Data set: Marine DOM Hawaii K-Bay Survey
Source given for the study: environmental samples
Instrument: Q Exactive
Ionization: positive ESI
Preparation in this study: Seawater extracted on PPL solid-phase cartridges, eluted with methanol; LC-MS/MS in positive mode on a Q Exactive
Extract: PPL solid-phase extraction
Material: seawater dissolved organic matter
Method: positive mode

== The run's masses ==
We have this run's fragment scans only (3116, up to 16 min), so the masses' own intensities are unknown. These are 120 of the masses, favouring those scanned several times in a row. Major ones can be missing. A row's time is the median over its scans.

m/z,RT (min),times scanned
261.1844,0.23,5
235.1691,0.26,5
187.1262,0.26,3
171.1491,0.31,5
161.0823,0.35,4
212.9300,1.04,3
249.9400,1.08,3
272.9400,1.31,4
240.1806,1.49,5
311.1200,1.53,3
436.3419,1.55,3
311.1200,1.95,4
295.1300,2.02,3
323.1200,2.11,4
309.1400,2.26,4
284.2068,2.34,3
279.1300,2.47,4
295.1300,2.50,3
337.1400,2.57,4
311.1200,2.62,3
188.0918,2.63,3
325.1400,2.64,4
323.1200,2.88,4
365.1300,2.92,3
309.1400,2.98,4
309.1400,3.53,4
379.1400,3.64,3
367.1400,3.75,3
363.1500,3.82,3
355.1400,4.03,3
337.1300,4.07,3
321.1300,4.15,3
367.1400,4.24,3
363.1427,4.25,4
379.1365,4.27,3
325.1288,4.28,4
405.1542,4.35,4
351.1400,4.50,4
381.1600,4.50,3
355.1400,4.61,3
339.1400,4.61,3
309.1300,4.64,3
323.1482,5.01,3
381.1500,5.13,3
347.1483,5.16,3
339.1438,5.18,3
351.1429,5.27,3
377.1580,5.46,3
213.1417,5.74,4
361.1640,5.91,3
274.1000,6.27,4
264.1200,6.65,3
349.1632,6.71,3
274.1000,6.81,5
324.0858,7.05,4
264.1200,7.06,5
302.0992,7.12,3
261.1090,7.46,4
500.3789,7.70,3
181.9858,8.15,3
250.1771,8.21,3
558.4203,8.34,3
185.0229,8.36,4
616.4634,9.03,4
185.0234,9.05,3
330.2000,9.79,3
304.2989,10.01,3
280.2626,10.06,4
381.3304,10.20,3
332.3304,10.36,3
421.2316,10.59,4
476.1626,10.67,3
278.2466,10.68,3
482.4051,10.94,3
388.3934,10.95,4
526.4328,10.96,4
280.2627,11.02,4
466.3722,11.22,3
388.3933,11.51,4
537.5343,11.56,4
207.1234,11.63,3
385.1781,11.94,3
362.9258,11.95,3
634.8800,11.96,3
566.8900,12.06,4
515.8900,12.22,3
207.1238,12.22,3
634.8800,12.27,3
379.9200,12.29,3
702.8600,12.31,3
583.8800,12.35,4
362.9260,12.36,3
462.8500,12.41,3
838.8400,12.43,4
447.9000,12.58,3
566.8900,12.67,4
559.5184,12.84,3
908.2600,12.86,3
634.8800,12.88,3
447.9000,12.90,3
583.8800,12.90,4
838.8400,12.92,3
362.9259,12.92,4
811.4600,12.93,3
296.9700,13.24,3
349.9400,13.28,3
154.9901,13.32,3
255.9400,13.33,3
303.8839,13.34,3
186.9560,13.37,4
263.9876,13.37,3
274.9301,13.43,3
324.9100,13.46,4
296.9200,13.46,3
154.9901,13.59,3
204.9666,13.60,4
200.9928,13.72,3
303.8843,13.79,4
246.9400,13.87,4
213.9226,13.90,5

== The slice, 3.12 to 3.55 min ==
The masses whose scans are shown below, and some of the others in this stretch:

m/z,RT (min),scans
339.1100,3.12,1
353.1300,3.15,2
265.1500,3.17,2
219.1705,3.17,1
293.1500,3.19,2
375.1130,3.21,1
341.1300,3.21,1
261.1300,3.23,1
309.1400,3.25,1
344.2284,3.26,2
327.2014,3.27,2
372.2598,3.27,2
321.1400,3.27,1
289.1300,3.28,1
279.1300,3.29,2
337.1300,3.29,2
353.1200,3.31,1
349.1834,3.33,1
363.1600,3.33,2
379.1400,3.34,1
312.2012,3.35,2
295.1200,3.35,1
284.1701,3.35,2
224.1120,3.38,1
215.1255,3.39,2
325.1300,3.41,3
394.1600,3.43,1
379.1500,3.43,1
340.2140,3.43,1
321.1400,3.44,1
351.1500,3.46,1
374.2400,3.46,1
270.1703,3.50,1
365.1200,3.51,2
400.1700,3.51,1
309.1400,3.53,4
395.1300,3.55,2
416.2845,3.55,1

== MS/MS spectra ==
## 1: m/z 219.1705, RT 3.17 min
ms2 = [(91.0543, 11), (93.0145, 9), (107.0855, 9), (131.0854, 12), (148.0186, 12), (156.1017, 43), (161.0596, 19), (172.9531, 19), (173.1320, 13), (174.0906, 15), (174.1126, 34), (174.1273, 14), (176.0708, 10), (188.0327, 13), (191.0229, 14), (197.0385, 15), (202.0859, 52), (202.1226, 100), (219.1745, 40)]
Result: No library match. Formula: undetermined. Mass differences fit C2H7N to 174.1126. Small ions: 174.1126 C8H16NO3+.

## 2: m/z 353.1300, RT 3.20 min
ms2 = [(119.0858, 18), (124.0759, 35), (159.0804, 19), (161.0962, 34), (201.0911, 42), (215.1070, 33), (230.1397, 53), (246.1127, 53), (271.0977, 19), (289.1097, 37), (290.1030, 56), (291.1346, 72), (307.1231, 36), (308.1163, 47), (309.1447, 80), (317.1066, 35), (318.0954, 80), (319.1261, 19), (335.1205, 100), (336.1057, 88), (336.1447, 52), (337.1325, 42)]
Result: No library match. Formula: undetermined. Mass differences fit H2O to 335.1205. Small ions: 124.0759 C7H10NO+, 119.0858 C9H11+.

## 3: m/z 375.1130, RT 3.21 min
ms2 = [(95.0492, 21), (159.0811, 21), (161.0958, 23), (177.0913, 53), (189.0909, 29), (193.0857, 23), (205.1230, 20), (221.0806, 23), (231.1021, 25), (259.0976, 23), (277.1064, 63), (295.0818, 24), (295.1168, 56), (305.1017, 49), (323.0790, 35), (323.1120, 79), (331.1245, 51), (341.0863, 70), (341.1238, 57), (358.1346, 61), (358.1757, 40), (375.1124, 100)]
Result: Tentative composition C17H18F2N2NaO4+. This ion alone may not settle the call. (p = 0.71).
Peaks: 95.0492 C6H7O+; 161.0958 C11H13O+; 189.0909 C12H13O2+; 193.0857 C11H13O3+; 221.0806 C12H13O4+; 259.0976 C15H15O4+; 277.1064 C16H16NNaO2+•; 295.0818 C15H14NNaO4+•; 295.1168 C16H18NNaO3+•; 323.1120 C17H18NNaO4+•; 331.1245 C16H18F2N2NaO2+ (loss of CO2); 375.1124 C17H18F2N2NaO4+ (precursor)

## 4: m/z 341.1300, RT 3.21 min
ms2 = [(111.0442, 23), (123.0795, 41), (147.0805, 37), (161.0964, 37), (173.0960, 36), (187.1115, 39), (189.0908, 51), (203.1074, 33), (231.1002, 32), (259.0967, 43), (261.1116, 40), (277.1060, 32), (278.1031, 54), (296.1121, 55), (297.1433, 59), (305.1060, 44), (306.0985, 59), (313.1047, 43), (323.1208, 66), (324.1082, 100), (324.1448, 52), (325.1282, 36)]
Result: Reads as metal adduct ion. (p = 0.65)

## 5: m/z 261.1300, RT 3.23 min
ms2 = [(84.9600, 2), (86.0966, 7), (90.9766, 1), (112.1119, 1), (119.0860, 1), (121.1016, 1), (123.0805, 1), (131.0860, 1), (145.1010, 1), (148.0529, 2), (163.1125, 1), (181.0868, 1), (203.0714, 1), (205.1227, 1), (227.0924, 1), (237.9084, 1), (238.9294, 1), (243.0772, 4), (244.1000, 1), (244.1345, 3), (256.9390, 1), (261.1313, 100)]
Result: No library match. Formula: undetermined. Small ions: 163.1125 C11H15O+, 145.1010 C11H13+, 131.0860 C10H11+, 123.0805 C8H11O+, 121.1016 C9H13+, 119.0860 C9H11+.

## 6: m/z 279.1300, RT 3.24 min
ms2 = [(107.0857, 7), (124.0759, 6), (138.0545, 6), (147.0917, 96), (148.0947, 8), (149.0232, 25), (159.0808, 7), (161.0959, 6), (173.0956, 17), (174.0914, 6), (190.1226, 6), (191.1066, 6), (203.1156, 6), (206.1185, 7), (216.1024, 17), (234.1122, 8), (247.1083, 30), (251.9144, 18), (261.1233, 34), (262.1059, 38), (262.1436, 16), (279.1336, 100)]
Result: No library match. Formula: undetermined. Small ions: 124.0759 C7H10NO+, 107.0857 C8H11+.

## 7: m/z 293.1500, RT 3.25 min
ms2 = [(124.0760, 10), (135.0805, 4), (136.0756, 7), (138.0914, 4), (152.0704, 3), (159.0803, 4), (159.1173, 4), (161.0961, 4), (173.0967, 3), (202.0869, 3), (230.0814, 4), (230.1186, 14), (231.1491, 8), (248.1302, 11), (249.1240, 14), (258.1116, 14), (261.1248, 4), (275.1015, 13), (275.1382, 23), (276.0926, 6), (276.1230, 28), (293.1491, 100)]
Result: Tentative composition C15H21N2O4+. (p = 0.60).
Peaks: 124.0760 C7H10NO+; 135.0805 C9H11O+; 136.0756 C8H10NO+; 138.0914 C8H12NO+; 152.0704 C8H10NO2+; 159.0803 C11H11O+; 159.1173 C12H15+; 161.0961 C11H13O+; 173.0967 C12H13O+; 202.0869 C12H12NO2+ (loss of C3H9NO2); 230.0814 C13H12NO3+; 230.1186 C14H16NO2+ (loss of CH5NO2); 231.1491 C14H19N2O+ (loss of CH2O3); 249.1240 C13H17N2O3+ (loss of C2H4O); 258.1116 C15H16NO3+ (loss of H2O + NH3); 261.1248 C14H17N2O3+ (loss of CH4O); 275.1382 C15H19N2O3+ (loss of H2O); 276.1230 C15H18NO4+ (loss of NH3); 293.1491 C15H21N2O4+ (precursor)

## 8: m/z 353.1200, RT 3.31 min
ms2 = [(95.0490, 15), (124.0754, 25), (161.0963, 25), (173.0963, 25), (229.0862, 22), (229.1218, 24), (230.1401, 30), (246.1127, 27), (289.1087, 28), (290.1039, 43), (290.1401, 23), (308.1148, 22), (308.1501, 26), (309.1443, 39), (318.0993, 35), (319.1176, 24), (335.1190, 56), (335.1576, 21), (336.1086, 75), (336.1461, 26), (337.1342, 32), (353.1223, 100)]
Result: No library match. Formula: undetermined.

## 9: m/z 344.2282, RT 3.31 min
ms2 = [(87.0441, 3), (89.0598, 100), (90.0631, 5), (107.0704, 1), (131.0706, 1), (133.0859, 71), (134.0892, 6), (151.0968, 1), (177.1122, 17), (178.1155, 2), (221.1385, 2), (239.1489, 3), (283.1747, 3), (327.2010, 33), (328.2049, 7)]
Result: C14H30O8, seen as [M+NH4]+; assigned to heptaethylene glycol, OCCOCCOCCOCCOCCOCCOCCO. (p = 0.96). Likely class: Organooxygen compounds.
Peaks: 89.0598 C4H9O2+ (piece *CCOCCO); 133.0859 C6H13O3+ (piece *CCOCCOCCO); 177.1122 C8H17O4+ (piece *CCOCCOCCOCCO); 327.2010 C14H31O8+ (loss of NH3)
Chance of each structure for C14H30O8 [M+NH4]+: heptaethylene glycol, OCCOCCOCCOCCOCCOCCOCCO 96%; something else 4%

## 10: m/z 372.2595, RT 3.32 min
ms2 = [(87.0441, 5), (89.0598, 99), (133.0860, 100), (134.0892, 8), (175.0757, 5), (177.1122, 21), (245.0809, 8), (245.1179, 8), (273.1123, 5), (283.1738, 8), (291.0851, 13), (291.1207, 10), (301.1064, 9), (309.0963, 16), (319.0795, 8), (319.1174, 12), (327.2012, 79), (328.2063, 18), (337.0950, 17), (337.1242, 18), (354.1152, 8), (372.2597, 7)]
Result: Ion C16H38NO8+, likely [M+NH4]+ of C16H34O8; structure open. (p = 0.93). Likely class: Organooxygen compounds.
Peaks: 87.0441 C4H7O2+; 89.0598 C4H9O2+; 133.0860 C6H13O3+; 175.0757 C11H11O2+; 177.1122 C8H17O4+; 283.1738 C12H27O7+ (loss of C4H11NO); 327.2012 C14H31O8+ (loss of C2H7N); 372.2597 C16H38NO8+ (precursor)
Chance of each structure for C16H34O8 [M+NH4]+: CCOCCOCCOCCOCCOCCOCCOCCO 20%; something else 80%

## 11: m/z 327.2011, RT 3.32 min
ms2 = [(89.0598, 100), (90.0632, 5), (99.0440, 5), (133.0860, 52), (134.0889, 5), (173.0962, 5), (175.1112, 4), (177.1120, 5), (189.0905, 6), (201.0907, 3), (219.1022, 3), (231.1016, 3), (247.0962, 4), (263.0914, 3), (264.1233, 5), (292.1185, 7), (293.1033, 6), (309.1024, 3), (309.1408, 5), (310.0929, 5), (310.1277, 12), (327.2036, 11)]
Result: Elutes with scan 9, and the two masses fit one molecule, C14H30O8, as [M+NH4]+ there and [M+H]+ here. [M+H]+ of C14H30O8; a weak lead is heptaethylene glycol, OCCOCCOCCOCCOCCOCCOCCO or something close to it. (p = 0.67).
Peaks: 89.0598 C4H9O2+; 99.0440 C5H7O2+; 133.0860 C6H13O3+; 173.0962 C12H13O+; 177.1120 C8H17O4+; 327.2036 C14H31O8+ (precursor)
Chance of each structure for C14H30O8 [M+H]+: heptaethylene glycol, OCCOCCOCCOCCOCCOCCOCCO 13%; something else 87%

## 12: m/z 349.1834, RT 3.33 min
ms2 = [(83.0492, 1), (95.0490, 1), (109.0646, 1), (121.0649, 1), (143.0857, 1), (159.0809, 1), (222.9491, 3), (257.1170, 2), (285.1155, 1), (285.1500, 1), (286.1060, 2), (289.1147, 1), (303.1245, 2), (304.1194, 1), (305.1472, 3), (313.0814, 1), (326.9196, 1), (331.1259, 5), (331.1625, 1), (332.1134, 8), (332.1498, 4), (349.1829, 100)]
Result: Comes out with scan 9, and the two masses fit one molecule, C14H30O8, as [M+NH4]+ there and [M+Na]+ here. That would make the ion C14H30NaO8+.

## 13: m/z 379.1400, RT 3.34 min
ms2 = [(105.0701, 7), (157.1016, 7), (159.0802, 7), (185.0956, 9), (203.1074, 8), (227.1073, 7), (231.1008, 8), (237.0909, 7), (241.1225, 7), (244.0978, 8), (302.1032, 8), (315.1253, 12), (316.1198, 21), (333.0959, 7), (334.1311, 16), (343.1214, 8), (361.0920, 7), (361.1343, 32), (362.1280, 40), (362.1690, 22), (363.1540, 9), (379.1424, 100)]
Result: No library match. Formula: undetermined. Mass differences fit CH2O2 + H2O to 315.1253, C6H8O6 to 203.1074. Small ions: 157.1016 C12H13+, 105.0701 C8H9+.

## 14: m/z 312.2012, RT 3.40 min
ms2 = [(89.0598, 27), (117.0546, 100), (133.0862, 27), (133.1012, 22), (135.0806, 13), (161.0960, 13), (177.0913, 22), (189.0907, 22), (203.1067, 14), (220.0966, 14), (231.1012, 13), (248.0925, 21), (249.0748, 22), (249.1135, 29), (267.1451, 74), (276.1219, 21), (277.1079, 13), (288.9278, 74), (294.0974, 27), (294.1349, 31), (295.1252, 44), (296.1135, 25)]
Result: The ion is C13H30NO7+. A better scan would help confirm this.

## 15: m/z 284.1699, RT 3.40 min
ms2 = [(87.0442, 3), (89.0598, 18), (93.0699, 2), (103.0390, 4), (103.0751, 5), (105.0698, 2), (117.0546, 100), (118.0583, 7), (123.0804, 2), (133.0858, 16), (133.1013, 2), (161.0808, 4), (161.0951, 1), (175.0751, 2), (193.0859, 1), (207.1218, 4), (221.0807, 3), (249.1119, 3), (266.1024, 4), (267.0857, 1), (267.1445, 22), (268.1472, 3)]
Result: Tentatively COC(=O)COCCOCCOCCOCCO (C11H22O7, [M+NH4]+). (p = 0.67).
Peaks: 89.0598 C4H9O2+; 103.0390 C4H7O3+; 103.0751 C5H11O2+; 117.0546 C5H9O3+; 133.0858 C6H13O3+; 267.1445 C11H23O7+ (loss of NH3)
Chance of each structure for C11H22O7 [M+NH4]+: COC(=O)COCCOCCOCCOCCO 67%; something else 33%

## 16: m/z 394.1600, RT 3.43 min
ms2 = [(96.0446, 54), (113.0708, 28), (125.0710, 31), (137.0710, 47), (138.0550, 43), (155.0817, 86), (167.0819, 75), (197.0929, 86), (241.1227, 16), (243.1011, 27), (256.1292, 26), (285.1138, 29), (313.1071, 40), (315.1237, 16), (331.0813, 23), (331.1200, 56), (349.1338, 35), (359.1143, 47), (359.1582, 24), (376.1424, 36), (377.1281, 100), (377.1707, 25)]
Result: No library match. Formula: undetermined. Small ions: 155.0817 C7H11N2O2+, 138.0550 C7H8NO2+, 137.0710 C7H9N2O+, 125.0710 C6H9N2O+, 113.0708 C5H9N2O+, 96.0446 C5H6NO+.

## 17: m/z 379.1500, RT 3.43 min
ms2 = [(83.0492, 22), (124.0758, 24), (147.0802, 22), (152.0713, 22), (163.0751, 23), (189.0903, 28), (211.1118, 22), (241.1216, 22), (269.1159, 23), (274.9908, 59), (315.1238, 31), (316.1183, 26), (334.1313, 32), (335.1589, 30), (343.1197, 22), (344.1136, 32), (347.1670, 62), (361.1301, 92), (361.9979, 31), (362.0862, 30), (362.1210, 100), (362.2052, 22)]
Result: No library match. Formula: undetermined. Mass differences fit H2O + NH3 to 344.1136. Small ions: 152.0713 C8H10NO2+, 124.0758 C7H10NO+, 83.0492 C5H7O+.

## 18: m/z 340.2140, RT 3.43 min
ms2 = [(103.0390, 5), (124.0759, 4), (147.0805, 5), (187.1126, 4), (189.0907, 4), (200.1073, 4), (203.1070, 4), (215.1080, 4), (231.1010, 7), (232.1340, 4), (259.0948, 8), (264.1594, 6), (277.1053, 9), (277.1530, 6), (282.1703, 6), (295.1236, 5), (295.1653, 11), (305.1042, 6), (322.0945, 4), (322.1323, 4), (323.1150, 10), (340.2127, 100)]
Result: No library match. Formula: undetermined. Small ions: 124.0759 C7H10NO+, 103.0390 C4H7O3+.

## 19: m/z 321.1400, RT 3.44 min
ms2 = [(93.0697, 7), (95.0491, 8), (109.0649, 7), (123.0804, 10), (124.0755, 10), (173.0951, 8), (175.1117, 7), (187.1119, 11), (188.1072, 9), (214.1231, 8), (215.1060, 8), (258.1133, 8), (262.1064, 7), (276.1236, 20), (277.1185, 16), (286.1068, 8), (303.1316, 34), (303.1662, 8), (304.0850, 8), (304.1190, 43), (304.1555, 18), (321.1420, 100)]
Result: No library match. Formula: undetermined. Small ions: 109.0649 C7H9O+, 93.0697 C7H9+.

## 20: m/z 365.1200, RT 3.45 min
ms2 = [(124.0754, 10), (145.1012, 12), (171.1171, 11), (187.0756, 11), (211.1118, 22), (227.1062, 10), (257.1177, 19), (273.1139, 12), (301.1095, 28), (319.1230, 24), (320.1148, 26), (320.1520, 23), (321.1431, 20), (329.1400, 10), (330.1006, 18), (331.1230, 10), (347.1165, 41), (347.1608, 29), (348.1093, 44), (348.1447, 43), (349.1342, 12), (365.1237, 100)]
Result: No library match. Formula: undetermined. Small ions: 171.1171 C13H15+, 145.1012 C11H13+.

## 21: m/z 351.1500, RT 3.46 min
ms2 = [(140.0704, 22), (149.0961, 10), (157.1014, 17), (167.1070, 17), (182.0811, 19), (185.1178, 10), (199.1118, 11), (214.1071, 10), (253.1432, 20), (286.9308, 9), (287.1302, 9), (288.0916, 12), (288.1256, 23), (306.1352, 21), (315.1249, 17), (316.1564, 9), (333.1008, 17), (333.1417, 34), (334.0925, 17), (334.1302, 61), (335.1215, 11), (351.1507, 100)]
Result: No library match. Formula: undetermined. Small ions: 157.1014 C12H13+, 149.0961 C10H13O+.

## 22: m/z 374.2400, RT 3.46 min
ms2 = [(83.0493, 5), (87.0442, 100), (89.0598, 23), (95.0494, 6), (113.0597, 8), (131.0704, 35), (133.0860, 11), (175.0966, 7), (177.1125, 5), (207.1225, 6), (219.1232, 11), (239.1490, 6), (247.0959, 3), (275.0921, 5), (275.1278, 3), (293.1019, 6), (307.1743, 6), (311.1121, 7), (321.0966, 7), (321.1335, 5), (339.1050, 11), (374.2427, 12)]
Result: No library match. Formula: undetermined. Small ions: 133.0860 C6H13O3+, 131.0704 C6H11O3+, 113.0597 C6H9O2+, 95.0494 C6H7O+, 89.0598 C4H9O2+, 87.0442 C4H7O2+, 83.0493 C5H7O+.

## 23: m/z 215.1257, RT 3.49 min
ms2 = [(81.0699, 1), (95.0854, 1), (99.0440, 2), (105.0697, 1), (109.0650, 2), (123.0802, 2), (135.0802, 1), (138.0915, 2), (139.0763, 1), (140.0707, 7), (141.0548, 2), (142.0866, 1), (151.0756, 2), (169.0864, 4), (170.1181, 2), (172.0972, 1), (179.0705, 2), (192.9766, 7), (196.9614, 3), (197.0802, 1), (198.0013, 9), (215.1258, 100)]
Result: Tentative composition C9H20NaO4+. This ion alone may not settle the call.

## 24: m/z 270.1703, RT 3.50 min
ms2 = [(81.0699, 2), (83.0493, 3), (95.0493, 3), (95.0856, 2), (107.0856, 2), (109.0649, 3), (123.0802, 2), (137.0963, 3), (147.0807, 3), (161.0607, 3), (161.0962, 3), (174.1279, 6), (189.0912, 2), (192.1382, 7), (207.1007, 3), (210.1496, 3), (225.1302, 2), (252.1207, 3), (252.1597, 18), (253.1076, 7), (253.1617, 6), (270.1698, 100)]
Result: Tentative composition C14H24NO4+. (p = 0.74).
Peaks: 81.0699 C6H9+; 83.0493 C5H7O+; 95.0493 C6H7O+; 95.0856 C7H11+; 107.0856 C8H11+; 109.0649 C7H9O+; 123.0802 C8H11O+; 137.0963 C9H13O+; 147.0807 C10H11O+; 161.0962 C11H13O+; 174.1279 C12H16N+; 189.0912 C12H13O2+; 192.1382 C12H18NO+ (loss of C2H6O3); 207.1007 C12H15O3+; 210.1496 C12H20NO2+ (loss of C2H4O2); 252.1597 C14H22NO3+ (loss of H2O); 270.1698 C14H24NO4+ (precursor)

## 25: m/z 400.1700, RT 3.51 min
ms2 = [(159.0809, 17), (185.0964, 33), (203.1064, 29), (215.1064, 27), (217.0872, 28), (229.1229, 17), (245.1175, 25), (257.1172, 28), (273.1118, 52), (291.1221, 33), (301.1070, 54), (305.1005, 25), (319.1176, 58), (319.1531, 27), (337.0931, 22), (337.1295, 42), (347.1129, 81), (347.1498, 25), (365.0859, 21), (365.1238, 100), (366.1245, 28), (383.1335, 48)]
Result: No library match. Formula: undetermined.

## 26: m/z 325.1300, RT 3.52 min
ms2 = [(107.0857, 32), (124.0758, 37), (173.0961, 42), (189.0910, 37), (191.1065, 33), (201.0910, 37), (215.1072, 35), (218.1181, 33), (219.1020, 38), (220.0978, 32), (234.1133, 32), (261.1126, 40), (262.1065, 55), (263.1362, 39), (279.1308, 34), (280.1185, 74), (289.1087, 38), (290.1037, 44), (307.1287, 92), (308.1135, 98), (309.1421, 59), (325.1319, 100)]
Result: Probably not a sample metabolite as such: calcium adduct ion, CaC13H23N3O4+. (p = 0.70)

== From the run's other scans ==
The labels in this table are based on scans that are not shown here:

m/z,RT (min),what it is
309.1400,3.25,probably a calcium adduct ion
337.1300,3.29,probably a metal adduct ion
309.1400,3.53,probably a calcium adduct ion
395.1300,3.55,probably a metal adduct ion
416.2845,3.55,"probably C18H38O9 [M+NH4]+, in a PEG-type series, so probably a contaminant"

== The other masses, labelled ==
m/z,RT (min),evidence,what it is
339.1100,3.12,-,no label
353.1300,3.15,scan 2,no label
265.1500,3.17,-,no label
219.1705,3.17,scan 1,no label
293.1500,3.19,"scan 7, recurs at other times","tentatively C15H21N2O4+ (perhaps background, or a peak's tail)"
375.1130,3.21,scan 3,tentatively C17H18F2N2NaO4+
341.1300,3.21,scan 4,probably a metal adduct ion
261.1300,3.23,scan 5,no label
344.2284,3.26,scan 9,"heptaethylene glycol, C14H30O8 [M+NH4]+, usually a lab contaminant"
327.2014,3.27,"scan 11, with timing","probably [M+H]+ of the molecule that gives 344.2284 (heptaethylene glycol), usually a lab contaminant"
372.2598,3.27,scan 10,"probably C16H34O8 [M+NH4]+, in a PEG-type series, so probably a contaminant"
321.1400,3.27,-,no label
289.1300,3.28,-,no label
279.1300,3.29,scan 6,no label
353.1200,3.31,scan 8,no label
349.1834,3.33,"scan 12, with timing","probably [M+Na]+ of the molecule that gives 344.2284 (heptaethylene glycol), usually a lab contaminant"
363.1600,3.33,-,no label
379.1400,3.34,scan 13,no label
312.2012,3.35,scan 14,probably C13H30NO7+
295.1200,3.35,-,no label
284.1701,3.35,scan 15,"tentatively COC(=O)COCCOCCOCCOCCO, C11H22O7 [M+NH4]+, usually a lab contaminant"
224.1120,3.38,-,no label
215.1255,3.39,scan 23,tentatively C9H20NaO4+
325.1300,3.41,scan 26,probably a calcium adduct ion
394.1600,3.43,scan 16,no label
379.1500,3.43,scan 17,no label
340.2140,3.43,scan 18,no label
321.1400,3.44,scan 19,no label
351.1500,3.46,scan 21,no label
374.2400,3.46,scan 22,no label
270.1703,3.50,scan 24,tentatively C14H24NO4+
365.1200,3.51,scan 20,no label
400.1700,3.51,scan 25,no label

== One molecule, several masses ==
- At 3.26 min, 3 masses probably come from one molecule, heptaethylene glycol (C14H30O8), usually a lab contaminant: 344.2284 [M+NH4]+, 327.2014 [M+H]+ and 349.1834 [M+Na]+.